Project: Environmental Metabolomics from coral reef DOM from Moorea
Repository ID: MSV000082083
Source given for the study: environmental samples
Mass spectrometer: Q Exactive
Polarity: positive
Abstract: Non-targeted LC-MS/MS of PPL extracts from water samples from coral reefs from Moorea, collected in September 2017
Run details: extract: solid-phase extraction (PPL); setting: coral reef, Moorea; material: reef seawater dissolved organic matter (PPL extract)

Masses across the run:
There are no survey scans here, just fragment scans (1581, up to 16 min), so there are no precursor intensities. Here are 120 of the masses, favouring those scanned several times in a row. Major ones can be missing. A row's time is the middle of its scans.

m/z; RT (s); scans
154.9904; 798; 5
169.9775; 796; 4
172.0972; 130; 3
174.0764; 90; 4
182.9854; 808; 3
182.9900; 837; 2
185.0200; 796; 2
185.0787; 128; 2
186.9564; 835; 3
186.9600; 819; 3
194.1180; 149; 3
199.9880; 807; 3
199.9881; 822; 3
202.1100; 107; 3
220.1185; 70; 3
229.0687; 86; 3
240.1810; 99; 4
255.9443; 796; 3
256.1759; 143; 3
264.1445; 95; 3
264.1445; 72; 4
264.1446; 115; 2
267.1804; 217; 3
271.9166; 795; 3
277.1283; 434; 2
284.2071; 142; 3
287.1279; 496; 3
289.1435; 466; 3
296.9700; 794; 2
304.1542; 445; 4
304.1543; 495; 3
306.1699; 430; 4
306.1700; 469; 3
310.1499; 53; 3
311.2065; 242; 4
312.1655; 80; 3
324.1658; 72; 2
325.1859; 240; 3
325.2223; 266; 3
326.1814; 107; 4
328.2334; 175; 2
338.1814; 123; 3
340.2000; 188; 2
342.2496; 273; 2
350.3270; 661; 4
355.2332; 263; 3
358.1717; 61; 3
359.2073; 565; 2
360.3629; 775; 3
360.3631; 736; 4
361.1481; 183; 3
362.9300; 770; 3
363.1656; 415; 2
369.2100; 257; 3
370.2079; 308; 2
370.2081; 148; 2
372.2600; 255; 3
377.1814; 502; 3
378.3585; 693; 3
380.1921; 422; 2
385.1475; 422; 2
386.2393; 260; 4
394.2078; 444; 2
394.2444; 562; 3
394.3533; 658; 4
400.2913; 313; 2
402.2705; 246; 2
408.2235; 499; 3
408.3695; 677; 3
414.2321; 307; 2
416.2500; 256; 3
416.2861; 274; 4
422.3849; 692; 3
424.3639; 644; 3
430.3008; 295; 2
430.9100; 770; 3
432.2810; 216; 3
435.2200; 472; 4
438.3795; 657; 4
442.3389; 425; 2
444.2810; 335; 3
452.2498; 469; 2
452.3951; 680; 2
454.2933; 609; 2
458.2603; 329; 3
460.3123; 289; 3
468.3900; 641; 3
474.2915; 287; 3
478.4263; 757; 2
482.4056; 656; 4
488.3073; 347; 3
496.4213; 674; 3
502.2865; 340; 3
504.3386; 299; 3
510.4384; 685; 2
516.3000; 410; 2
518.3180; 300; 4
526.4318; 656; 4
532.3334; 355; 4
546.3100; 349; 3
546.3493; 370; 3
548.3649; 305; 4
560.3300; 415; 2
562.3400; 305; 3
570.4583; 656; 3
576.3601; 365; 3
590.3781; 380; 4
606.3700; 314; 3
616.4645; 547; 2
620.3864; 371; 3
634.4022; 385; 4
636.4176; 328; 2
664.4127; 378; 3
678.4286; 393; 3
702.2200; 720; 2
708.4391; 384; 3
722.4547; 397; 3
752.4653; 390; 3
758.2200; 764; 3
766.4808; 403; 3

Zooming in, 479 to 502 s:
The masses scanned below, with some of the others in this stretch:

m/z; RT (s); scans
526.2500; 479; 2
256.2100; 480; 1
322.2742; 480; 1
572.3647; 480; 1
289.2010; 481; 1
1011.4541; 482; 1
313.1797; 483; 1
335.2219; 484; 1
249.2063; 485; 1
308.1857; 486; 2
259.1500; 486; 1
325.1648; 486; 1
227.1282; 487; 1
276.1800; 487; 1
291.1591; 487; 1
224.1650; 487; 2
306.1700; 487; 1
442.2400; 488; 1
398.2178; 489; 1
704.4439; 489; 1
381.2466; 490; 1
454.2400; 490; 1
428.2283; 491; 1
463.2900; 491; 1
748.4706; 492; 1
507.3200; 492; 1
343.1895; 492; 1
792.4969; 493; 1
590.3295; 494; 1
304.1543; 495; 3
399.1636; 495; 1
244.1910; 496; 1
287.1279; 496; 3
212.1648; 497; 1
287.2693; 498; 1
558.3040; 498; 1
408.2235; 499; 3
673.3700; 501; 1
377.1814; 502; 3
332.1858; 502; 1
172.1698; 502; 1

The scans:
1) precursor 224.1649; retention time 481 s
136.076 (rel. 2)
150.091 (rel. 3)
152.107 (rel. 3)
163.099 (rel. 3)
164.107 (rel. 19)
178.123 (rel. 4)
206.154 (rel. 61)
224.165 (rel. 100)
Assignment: Composition C13H22NO2+; not identified further.
Peak assignments:
224.165 precursor
206.154 C13H20NO+
178.123 C11H16NO+
164.107 C10H14NO+
152.107 C9H14NO+
150.091 C9H12NO+

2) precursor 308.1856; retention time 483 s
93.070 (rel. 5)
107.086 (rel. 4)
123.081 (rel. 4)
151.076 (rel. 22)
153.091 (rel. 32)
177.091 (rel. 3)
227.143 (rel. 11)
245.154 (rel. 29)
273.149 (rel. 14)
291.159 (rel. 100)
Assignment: Likely formula C17H22O4 ([M+NH4]+, ion C17H26NO4+).
Peak assignments:
291.159 C17H23O4+
273.149 C17H21O3+
245.154 C16H21O2+
227.143 C16H19O+
153.091 C9H13O2+
151.076 C9H11O2+
123.081 C8H11O+
107.086 C8H11+
93.070 C7H9+

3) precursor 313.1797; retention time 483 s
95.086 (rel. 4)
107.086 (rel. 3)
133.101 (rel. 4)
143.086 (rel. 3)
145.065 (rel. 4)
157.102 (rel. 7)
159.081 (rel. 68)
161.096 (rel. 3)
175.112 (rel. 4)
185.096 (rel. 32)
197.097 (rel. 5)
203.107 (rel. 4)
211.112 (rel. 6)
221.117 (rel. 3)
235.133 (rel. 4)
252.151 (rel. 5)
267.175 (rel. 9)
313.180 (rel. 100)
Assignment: Composition C20H25O3+; not identified further. Likely class: Prenol lipids.
Peak assignments:
313.180 precursor
267.175 C19H23O+
235.133 C14H19O3+
221.117 C13H17O3+
211.112 C15H15O+
203.107 C13H15O2+
197.097 C14H13O+
185.096 C13H13O+
175.112 C12H15O+
161.096 C11H13O+
159.081 C11H11O+
157.102 C12H13+
145.065 C10H9O+
143.086 C11H11+
107.086 C8H11+
95.086 C7H11+

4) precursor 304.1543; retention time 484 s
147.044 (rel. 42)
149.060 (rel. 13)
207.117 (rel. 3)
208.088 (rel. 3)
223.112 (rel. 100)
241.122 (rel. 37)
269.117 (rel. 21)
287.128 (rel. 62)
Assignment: Likely formula C17H18O4 ([M+NH4]+, ion C17H22NO4+).
Peak assignments:
287.128 C17H19O4+
269.117 C17H17O3+
241.122 C16H17O2+
223.112 C16H15O+
149.060 C9H9O2+
147.044 C9H7O2+

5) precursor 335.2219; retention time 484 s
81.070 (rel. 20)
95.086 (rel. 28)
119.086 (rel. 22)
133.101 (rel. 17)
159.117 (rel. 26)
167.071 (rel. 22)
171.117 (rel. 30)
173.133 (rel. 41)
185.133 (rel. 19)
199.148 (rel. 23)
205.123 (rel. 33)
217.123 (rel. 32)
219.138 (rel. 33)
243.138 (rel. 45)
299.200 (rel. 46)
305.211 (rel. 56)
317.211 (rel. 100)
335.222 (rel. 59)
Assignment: Likely formula C20H30O4 ([M+H]+, ion C20H31O4+).
Peak assignments:
335.222 precursor
317.211 C20H29O3+
305.211 C19H29O3+
219.138 C14H19O2+
217.123 C14H17O2+
205.123 C13H17O2+
199.148 C15H19+
185.133 C14H17+
173.133 C13H17+
171.117 C13H15+
167.071 C9H11O3+
159.117 C12H15+
119.086 C9H11+
95.086 C7H11+
81.070 C6H9+

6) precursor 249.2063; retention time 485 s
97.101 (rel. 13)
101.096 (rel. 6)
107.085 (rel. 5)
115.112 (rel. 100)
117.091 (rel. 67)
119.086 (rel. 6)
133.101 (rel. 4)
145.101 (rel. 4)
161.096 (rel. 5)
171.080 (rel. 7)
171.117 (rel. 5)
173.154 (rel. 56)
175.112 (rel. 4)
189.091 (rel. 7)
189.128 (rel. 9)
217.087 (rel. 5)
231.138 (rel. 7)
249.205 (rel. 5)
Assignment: Likely formula C13H28O4 ([M+H]+, ion C13H29O4+). Likely class: Organooxygen compounds.
Peak assignments:
249.205 precursor
173.154 C10H21O2+
119.086 C9H11+
117.091 C6H13O2+
115.112 C7H15O+
107.085 C8H11+
101.096 C6H13O+
97.101 C7H13+

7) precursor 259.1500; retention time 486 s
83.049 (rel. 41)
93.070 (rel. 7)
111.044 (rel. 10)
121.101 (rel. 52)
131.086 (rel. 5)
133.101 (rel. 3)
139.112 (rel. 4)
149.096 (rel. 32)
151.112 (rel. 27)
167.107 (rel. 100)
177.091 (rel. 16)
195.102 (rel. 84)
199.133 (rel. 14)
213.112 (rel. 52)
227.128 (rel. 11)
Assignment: Low-mass fragments fit 121.101 C9H13+, 93.070 C7H9+.

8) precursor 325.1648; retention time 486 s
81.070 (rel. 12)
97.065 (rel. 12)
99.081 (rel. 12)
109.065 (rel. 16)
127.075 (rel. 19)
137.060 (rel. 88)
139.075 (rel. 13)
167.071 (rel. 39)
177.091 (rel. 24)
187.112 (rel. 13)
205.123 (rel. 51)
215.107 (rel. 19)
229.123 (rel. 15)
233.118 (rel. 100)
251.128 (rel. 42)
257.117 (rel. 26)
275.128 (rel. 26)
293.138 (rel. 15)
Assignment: Likely formula C17H24O6 ([M+H]+, ion C17H25O6+).
Peak assignments:
293.138 C16H21O5+
275.128 C16H19O4+
257.117 C16H17O3+
251.128 C14H19O4+
233.118 C14H17O3+
229.123 C15H17O2+
215.107 C14H15O2+
205.123 C13H17O2+
187.112 C13H15O+
177.091 C11H13O2+
167.071 C9H11O3+
139.075 C8H11O2+
137.060 C8H9O2+
127.075 C7H11O2+
109.065 C7H9O+
99.081 C6H11O+
97.065 C6H9O+
81.070 C6H9+

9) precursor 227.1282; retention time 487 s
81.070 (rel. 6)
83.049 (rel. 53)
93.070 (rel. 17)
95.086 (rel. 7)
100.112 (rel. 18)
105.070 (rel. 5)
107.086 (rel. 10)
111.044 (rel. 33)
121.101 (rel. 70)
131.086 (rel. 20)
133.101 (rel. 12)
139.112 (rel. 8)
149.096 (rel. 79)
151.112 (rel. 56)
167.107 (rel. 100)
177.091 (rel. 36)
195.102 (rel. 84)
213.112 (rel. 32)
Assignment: Likely formula C12H18O4 ([M+H]+, ion C12H19O4+).
Peak assignments:
213.112 C11H17O4+
195.102 C11H15O3+
177.091 C11H13O2+
167.107 C10H15O2+
151.112 C10H15O+
149.096 C10H13O+
139.112 C9H15O+
131.086 C10H11+
121.101 C9H13+
111.044 C6H7O2+
107.086 C8H11+
105.070 C8H9+
95.086 C7H11+
93.070 C7H9+
83.049 C5H7O+
81.070 C6H9+

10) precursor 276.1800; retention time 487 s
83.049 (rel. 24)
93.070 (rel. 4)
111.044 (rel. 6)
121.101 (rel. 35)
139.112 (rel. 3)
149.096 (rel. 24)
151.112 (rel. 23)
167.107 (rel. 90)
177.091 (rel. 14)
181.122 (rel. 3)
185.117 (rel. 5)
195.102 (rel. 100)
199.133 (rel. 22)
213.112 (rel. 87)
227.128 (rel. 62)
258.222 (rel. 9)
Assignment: Tentative formulas, best first: C13H26NO5+, score 0.57. Assuming C13H26NO5+: assigned product ions: 227.128 C12H19O4+, 213.112 C11H17O4+, 199.133 C11H19O3+, 195.102 C11H15O3+, 185.117 C10H17O3+, 177.091 C11H13O2+, 167.107 C10H15O2+, 151.112 C10H15O+, 149.096 C10H13O+, 121.101 C9H13+, 111.044 C6H7O2+, 83.049 C5H7O+.

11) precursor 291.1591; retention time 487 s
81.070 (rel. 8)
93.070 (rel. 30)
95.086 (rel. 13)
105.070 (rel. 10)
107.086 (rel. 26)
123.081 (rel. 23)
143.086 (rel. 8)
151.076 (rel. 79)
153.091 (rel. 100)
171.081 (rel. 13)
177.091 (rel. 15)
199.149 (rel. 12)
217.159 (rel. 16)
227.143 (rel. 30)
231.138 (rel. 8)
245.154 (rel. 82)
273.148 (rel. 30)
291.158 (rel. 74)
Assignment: Comes out with scan 2, and the two masses fit one molecule, C17H22O4, as [M+NH4]+ there and [M+H]+ here. So this ion is probably C17H23O4+.
Peak assignments:
291.158 precursor
245.154 C16H21O2+
231.138 C15H19O2+
227.143 C16H19O+
217.159 C15H21O+
199.149 C15H19+
177.091 C11H13O2+
171.081 C12H11O+
153.091 C9H13O2+
151.076 C9H11O2+
143.086 C11H11+
123.081 C8H11O+
107.086 C8H11+
105.070 C8H9+
95.086 C7H11+
93.070 C7H9+
81.070 C6H9+

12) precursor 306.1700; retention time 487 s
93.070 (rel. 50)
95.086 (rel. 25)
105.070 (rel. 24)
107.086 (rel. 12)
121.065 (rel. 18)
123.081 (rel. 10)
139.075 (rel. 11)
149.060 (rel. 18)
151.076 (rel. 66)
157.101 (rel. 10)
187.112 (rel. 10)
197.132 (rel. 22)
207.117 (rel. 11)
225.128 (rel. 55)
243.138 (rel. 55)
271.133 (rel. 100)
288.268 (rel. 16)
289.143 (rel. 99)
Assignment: Likely formula C17H20O4 ([M+NH4]+, ion C17H24NO4+).
Peak assignments:
289.143 C17H21O4+
271.133 C17H19O3+
243.138 C16H19O2+
225.128 C16H17O+
207.117 C16H15+
197.132 C15H17+
187.112 C13H15O+
157.101 C12H13+
151.076 C9H11O2+
149.060 C9H9O2+
139.075 C8H11O2+
123.081 C8H11O+
121.065 C8H9O+
107.086 C8H11+
105.070 C8H9+
95.086 C7H11+
93.070 C7H9+

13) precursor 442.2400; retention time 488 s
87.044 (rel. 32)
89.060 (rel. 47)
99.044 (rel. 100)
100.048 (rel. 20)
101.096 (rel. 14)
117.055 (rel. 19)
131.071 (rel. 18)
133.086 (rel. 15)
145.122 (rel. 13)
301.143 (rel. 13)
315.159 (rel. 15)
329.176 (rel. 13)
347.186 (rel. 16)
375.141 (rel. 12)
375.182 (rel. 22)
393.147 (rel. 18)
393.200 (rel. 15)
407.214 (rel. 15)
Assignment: Low-mass fragments fit 145.122 C8H17O2+, 131.071 C6H11O3+, 117.055 C5H9O3+, 101.096 C6H13O+, 99.044 C5H7O2+, 89.060 C4H9O2+, 87.044 C4H7O2+. Possible markers: 89.060 (polyethylene glycol unit).

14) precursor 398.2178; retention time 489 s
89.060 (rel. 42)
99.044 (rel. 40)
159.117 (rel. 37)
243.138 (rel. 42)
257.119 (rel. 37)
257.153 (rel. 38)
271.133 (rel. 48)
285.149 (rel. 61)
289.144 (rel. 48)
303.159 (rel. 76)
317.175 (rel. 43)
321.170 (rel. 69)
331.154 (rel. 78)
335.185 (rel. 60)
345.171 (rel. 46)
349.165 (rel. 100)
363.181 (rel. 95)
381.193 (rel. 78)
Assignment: Likely formula C20H28O7 ([M+NH4]+, ion C20H32NO7+).
Peak assignments:
363.181 C20H27O6+
349.165 C19H25O6+
345.171 C20H25O5+
335.185 C19H27O5+
331.154 C19H23O5+
321.170 C18H25O5+
317.175 C19H25O4+
303.159 C18H23O4+
289.144 C17H21O4+
285.149 C18H21O3+
271.133 C17H19O3+
159.117 C12H15+
99.044 C5H7O2+
89.060 C4H9O2+

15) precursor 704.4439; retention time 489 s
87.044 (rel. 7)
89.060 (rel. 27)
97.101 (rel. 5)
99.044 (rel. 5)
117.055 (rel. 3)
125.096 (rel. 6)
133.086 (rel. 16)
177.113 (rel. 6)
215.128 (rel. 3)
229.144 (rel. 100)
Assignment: Likely formula C32H62O15 ([M+NH4]+, ion C32H66NO15+). Likely class: Fatty Acyls.
Possible structures for C32H62O15 [M+NH4]+ (probability):
COC(=O)CCCCCCCC(=O)OCCOCCOCCOCCOCCOCCOCCOCCOCCOCCOCCO (in silico) 0.16
other 0.84
Peak assignments:
229.144 C12H21O4+
177.113 C8H17O4+
125.096 C8H13O+
99.044 C5H7O2+
97.101 C7H13+
89.060 C4H9O2+
87.044 C4H7O2+

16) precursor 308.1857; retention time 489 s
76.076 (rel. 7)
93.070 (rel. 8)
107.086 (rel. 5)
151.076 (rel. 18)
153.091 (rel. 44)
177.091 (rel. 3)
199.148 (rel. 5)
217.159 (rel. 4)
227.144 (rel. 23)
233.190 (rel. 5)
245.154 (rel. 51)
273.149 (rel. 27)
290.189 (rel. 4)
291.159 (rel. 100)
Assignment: Composition C17H26NO4+; not identified further.
Peak assignments:
291.159 C17H23O4+
273.149 C17H21O3+
245.154 C16H21O2+
233.190 C16H25O+
227.144 C16H19O+
217.159 C15H21O+
199.148 C15H19+
153.091 C9H13O2+
151.076 C9H11O2+
107.086 C8H11+
93.070 C7H9+

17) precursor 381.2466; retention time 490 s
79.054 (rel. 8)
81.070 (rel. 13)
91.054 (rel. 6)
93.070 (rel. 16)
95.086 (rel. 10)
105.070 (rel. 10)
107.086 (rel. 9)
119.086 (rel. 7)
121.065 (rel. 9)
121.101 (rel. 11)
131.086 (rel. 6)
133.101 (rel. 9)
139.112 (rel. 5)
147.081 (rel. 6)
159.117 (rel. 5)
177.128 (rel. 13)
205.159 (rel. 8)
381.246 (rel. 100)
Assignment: Tentative formulas, best first: C22H37O3S+, score 0.54. Assuming C22H37O3S+: assigned product ions: 205.159 C14H21O+, 177.128 C12H17O+, 159.117 C12H15+, 147.081 C10H11O+, 139.112 C9H15O+, 131.086 C10H11+, 121.101 C9H13+, 121.065 C8H9O+, 119.086 C9H11+, 107.086 C8H11+, 105.070 C8H9+, 95.086 C7H11+, 93.070 C7H9+, 91.054 C7H7+, 81.070 C6H9+, 79.054 C6H7+.

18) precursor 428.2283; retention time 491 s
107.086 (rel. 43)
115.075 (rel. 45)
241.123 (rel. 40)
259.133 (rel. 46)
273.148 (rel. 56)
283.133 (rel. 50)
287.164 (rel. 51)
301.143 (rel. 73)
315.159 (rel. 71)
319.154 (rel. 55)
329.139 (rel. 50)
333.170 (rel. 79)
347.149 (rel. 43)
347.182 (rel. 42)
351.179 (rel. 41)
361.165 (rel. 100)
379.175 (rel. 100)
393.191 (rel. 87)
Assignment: Likely formula C21H30O8 ([M+NH4]+, ion C21H34NO8+).
Peak assignments:
393.191 C21H29O7+
379.175 C20H27O7+
361.165 C20H25O6+
347.149 C19H23O6+
333.170 C19H25O5+
329.139 C19H21O5+
319.154 C18H23O5+
315.159 C19H23O4+
301.143 C18H21O4+
287.164 C18H23O3+
283.133 C18H19O3+
115.075 C6H11O2+
107.086 C8H11+

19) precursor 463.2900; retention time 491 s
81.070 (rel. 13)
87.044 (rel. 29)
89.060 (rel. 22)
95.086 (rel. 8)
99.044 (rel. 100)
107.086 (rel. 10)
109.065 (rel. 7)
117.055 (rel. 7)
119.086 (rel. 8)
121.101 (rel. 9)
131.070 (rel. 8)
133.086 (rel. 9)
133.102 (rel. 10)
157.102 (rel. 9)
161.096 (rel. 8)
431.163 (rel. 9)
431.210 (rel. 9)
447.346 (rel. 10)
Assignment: Tentative formulas, best first: C23H43O9+, score 0.26. Low-mass fragments fit 157.102 C12H13+, 131.070 C6H11O3+, 121.101 C9H13+, 119.086 C9H11+, 117.055 C5H9O3+, 109.065 C7H9O+, 107.086 C8H11+, 99.044 C5H7O2+, 95.086 C7H11+, 89.060 C4H9O2+, 87.044 C4H7O2+, 81.070 C6H9+. Possible markers: 89.060 (polyethylene glycol unit).

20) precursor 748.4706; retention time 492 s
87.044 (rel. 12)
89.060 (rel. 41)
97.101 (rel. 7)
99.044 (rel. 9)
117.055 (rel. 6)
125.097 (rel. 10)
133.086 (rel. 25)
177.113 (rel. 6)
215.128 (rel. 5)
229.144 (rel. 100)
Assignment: Likely formula C34H66O16 ([M+NH4]+, ion C34H70NO16+).
Possible structures for C34H66O16 [M+NH4]+ (probability):
COC(=O)CCCCCCCC(=O)OCCOCCOCCOCCOCCOCCOCCOCCOCCOCCOCCOCCO (in silico) 0.09
O=C(O)CCCCCCCCC(=O)OCCOCCOCCOCCOCCOCCOCCOCCOCCOCCOCCOCCO (in silico) 0.03
other 0.88
Peak assignments:
229.144 C12H21O4+
215.128 C11H19O4+
177.113 C8H17O4+
125.097 C8H13O+
117.055 C5H9O3+
99.044 C5H7O2+
97.101 C7H13+
89.060 C4H9O2+
87.044 C4H7O2+

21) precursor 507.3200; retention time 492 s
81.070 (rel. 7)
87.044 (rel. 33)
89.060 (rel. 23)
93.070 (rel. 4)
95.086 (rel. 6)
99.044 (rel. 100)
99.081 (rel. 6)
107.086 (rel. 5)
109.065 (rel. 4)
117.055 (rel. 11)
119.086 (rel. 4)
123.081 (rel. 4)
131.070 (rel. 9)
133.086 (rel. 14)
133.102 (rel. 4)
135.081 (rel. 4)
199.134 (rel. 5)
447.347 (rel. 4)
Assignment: Low-mass fragments fit 131.070 C6H11O3+, 117.055 C5H9O3+, 99.081 C6H11O+, 99.044 C5H7O2+, 95.086 C7H11+, 89.060 C4H9O2+, 87.044 C4H7O2+, 81.070 C6H9+. Possible markers: 89.060 (polyethylene glycol unit).

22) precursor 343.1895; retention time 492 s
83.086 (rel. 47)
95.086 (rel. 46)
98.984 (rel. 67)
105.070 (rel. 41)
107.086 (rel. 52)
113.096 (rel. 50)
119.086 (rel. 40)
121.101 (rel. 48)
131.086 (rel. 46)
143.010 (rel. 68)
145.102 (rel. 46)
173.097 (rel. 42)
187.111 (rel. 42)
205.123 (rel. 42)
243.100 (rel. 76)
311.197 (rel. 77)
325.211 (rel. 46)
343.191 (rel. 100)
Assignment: Ion formula probably C14H32O7P+. This scan alone may not settle the call.
Possible structures for C14H31O7P [M+H]+ (probability):
bis(2-butoxyethyl) 2-hydroxyethyl phosphate, CCCCOCCOP(=O)(OCCO)OCCOCCCC 0.17
other 0.83
Peak assignments:
343.191 precursor
243.100 C8H20O6P+
205.123 C13H17O2+
187.111 C13H15O+
173.097 C12H13O+
145.102 C11H13+
143.010 C2H8O5P+
131.086 C10H11+
121.101 C9H13+
119.086 C9H11+
113.096 C7H13O+
107.086 C8H11+
105.070 C8H9+
98.984 H4O4P+
95.086 C7H11+
83.086 C6H11+

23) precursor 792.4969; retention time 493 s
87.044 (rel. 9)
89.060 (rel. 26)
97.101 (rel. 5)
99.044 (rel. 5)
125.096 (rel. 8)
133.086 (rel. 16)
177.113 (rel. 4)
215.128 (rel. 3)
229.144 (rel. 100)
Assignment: Likely formula C36H70O17 ([M+NH4]+, ion C36H74NO17+).
Possible structures for C36H70O17 [M+NH4]+ (probability):
COC(=O)CCCCCCCC(=O)OCCOCCOCCOCCOCCOCCOCCOCCOCCOCCOCCOCCOCCO (in silico) 0.13
O=C(O)CCCCCCCCC(=O)OCCOCCOCCOCCOCCOCCOCCOCCOCCOCCOCCOCCOCCO (in silico) 0.03
other 0.84
Peak assignments:
229.144 C12H21O4+
125.096 C8H13O+
99.044 C5H7O2+
97.101 C7H13+
89.060 C4H9O2+
87.044 C4H7O2+

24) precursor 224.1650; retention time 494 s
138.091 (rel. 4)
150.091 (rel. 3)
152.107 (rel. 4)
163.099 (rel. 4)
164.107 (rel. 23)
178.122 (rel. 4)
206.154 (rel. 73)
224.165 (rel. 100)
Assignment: Likely formula C13H21NO2 ([M+H]+, ion C13H22NO2+).
Peak assignments:
224.165 precursor
206.154 C13H20NO+
178.122 C11H16NO+
164.107 C10H14NO+
152.107 C9H14NO+
150.091 C9H12NO+
138.091 C8H12NO+

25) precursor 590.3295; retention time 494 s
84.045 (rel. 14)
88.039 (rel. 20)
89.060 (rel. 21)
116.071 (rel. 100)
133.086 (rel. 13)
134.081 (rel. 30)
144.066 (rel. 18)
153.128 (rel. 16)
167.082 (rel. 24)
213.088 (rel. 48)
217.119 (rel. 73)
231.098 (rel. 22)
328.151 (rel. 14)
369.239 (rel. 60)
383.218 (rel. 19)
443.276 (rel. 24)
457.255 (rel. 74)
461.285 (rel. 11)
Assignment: Tentative formulas, best first: C27H48N3O11+, score 0.15. Neutral losses: C5H7NO3 to 461.285. Low-mass fragments fit 167.082 C8H11N2O2+, 153.128 C10H17O+, 144.066 C6H10NO3+, 134.081 C5H12NO3+, 116.071 C5H10NO2+, 89.060 C4H9O2+, 88.039 C3H6NO2+, 84.045 C4H6NO+. Possible markers: 89.060 (polyethylene glycol unit).

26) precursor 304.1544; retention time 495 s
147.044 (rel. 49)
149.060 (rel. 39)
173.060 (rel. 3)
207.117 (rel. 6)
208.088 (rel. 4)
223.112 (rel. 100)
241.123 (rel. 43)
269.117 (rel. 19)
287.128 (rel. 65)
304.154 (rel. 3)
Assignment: Likely formula C17H18O4 ([M+NH4]+, ion C17H22NO4+).
Peak assignments:
304.154 precursor
287.128 C17H19O4+
269.117 C17H17O3+
241.123 C16H17O2+
223.112 C16H15O+
207.117 C16H15+
149.060 C9H9O2+
147.044 C9H7O2+

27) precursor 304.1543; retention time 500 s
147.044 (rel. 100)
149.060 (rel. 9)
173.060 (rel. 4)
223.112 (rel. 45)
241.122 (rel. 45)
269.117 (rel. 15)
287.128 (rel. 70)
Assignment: Likely formula C17H18O4 ([M+NH4]+, ion C17H22NO4+).
Peak assignments:
287.128 C17H19O4+
269.117 C17H17O3+
241.122 C16H17O2+
223.112 C16H15O+
173.060 C11H9O2+
149.060 C9H9O2+
147.044 C9H7O2+

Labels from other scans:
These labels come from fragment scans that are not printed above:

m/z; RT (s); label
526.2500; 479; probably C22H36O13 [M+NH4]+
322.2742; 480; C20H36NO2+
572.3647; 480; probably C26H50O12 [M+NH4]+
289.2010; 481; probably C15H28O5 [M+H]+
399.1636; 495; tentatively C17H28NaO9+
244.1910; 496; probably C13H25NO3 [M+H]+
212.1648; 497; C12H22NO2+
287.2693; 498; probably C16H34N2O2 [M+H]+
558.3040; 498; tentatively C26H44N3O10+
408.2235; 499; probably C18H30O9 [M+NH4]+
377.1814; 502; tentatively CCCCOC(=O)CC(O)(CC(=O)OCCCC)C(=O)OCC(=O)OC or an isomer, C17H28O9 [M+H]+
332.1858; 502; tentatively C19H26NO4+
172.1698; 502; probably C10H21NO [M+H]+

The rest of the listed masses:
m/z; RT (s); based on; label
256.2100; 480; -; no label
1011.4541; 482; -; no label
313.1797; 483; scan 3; C20H25O3+
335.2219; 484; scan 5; probably C20H30O4 [M+H]+
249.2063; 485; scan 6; probably C13H28O4 [M+H]+
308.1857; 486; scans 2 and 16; probably C17H22O4 [M+NH4]+
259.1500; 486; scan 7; no label
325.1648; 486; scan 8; probably C17H24O6 [M+H]+
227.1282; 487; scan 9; probably C12H18O4 [M+H]+
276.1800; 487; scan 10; no label
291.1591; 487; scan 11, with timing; probably [M+H]+ of the molecule that gives 308.1857 (C17H22O4)
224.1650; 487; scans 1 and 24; probably C13H21NO2 [M+H]+
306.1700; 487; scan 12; probably C17H20O4 [M+NH4]+
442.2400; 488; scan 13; no label
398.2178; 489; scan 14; probably C20H28O7 [M+NH4]+
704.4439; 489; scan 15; probably C32H62O15 [M+NH4]+
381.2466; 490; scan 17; no label
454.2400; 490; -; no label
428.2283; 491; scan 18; probably C21H30O8 [M+NH4]+
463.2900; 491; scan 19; no label
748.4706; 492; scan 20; probably C34H66O16 [M+NH4]+
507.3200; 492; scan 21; no label
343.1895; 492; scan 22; tentatively C14H32O7P+
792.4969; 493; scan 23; probably C36H70O17 [M+NH4]+
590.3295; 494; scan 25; no label
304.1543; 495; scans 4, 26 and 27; probably C17H18O4 [M+NH4]+
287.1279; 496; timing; probably [M+H]+ of the molecule that gives 304.1543 (C17H18O4)
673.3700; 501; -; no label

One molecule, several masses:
- At 486 s, 2 masses probably come from one molecule, C17H22O4: 308.1857 [M+NH4]+ and 291.1591 [M+H]+.
- At 495 s, 2 masses probably come from one molecule, C17H18O4: 304.1543 [M+NH4]+ and 287.1279 [M+H]+.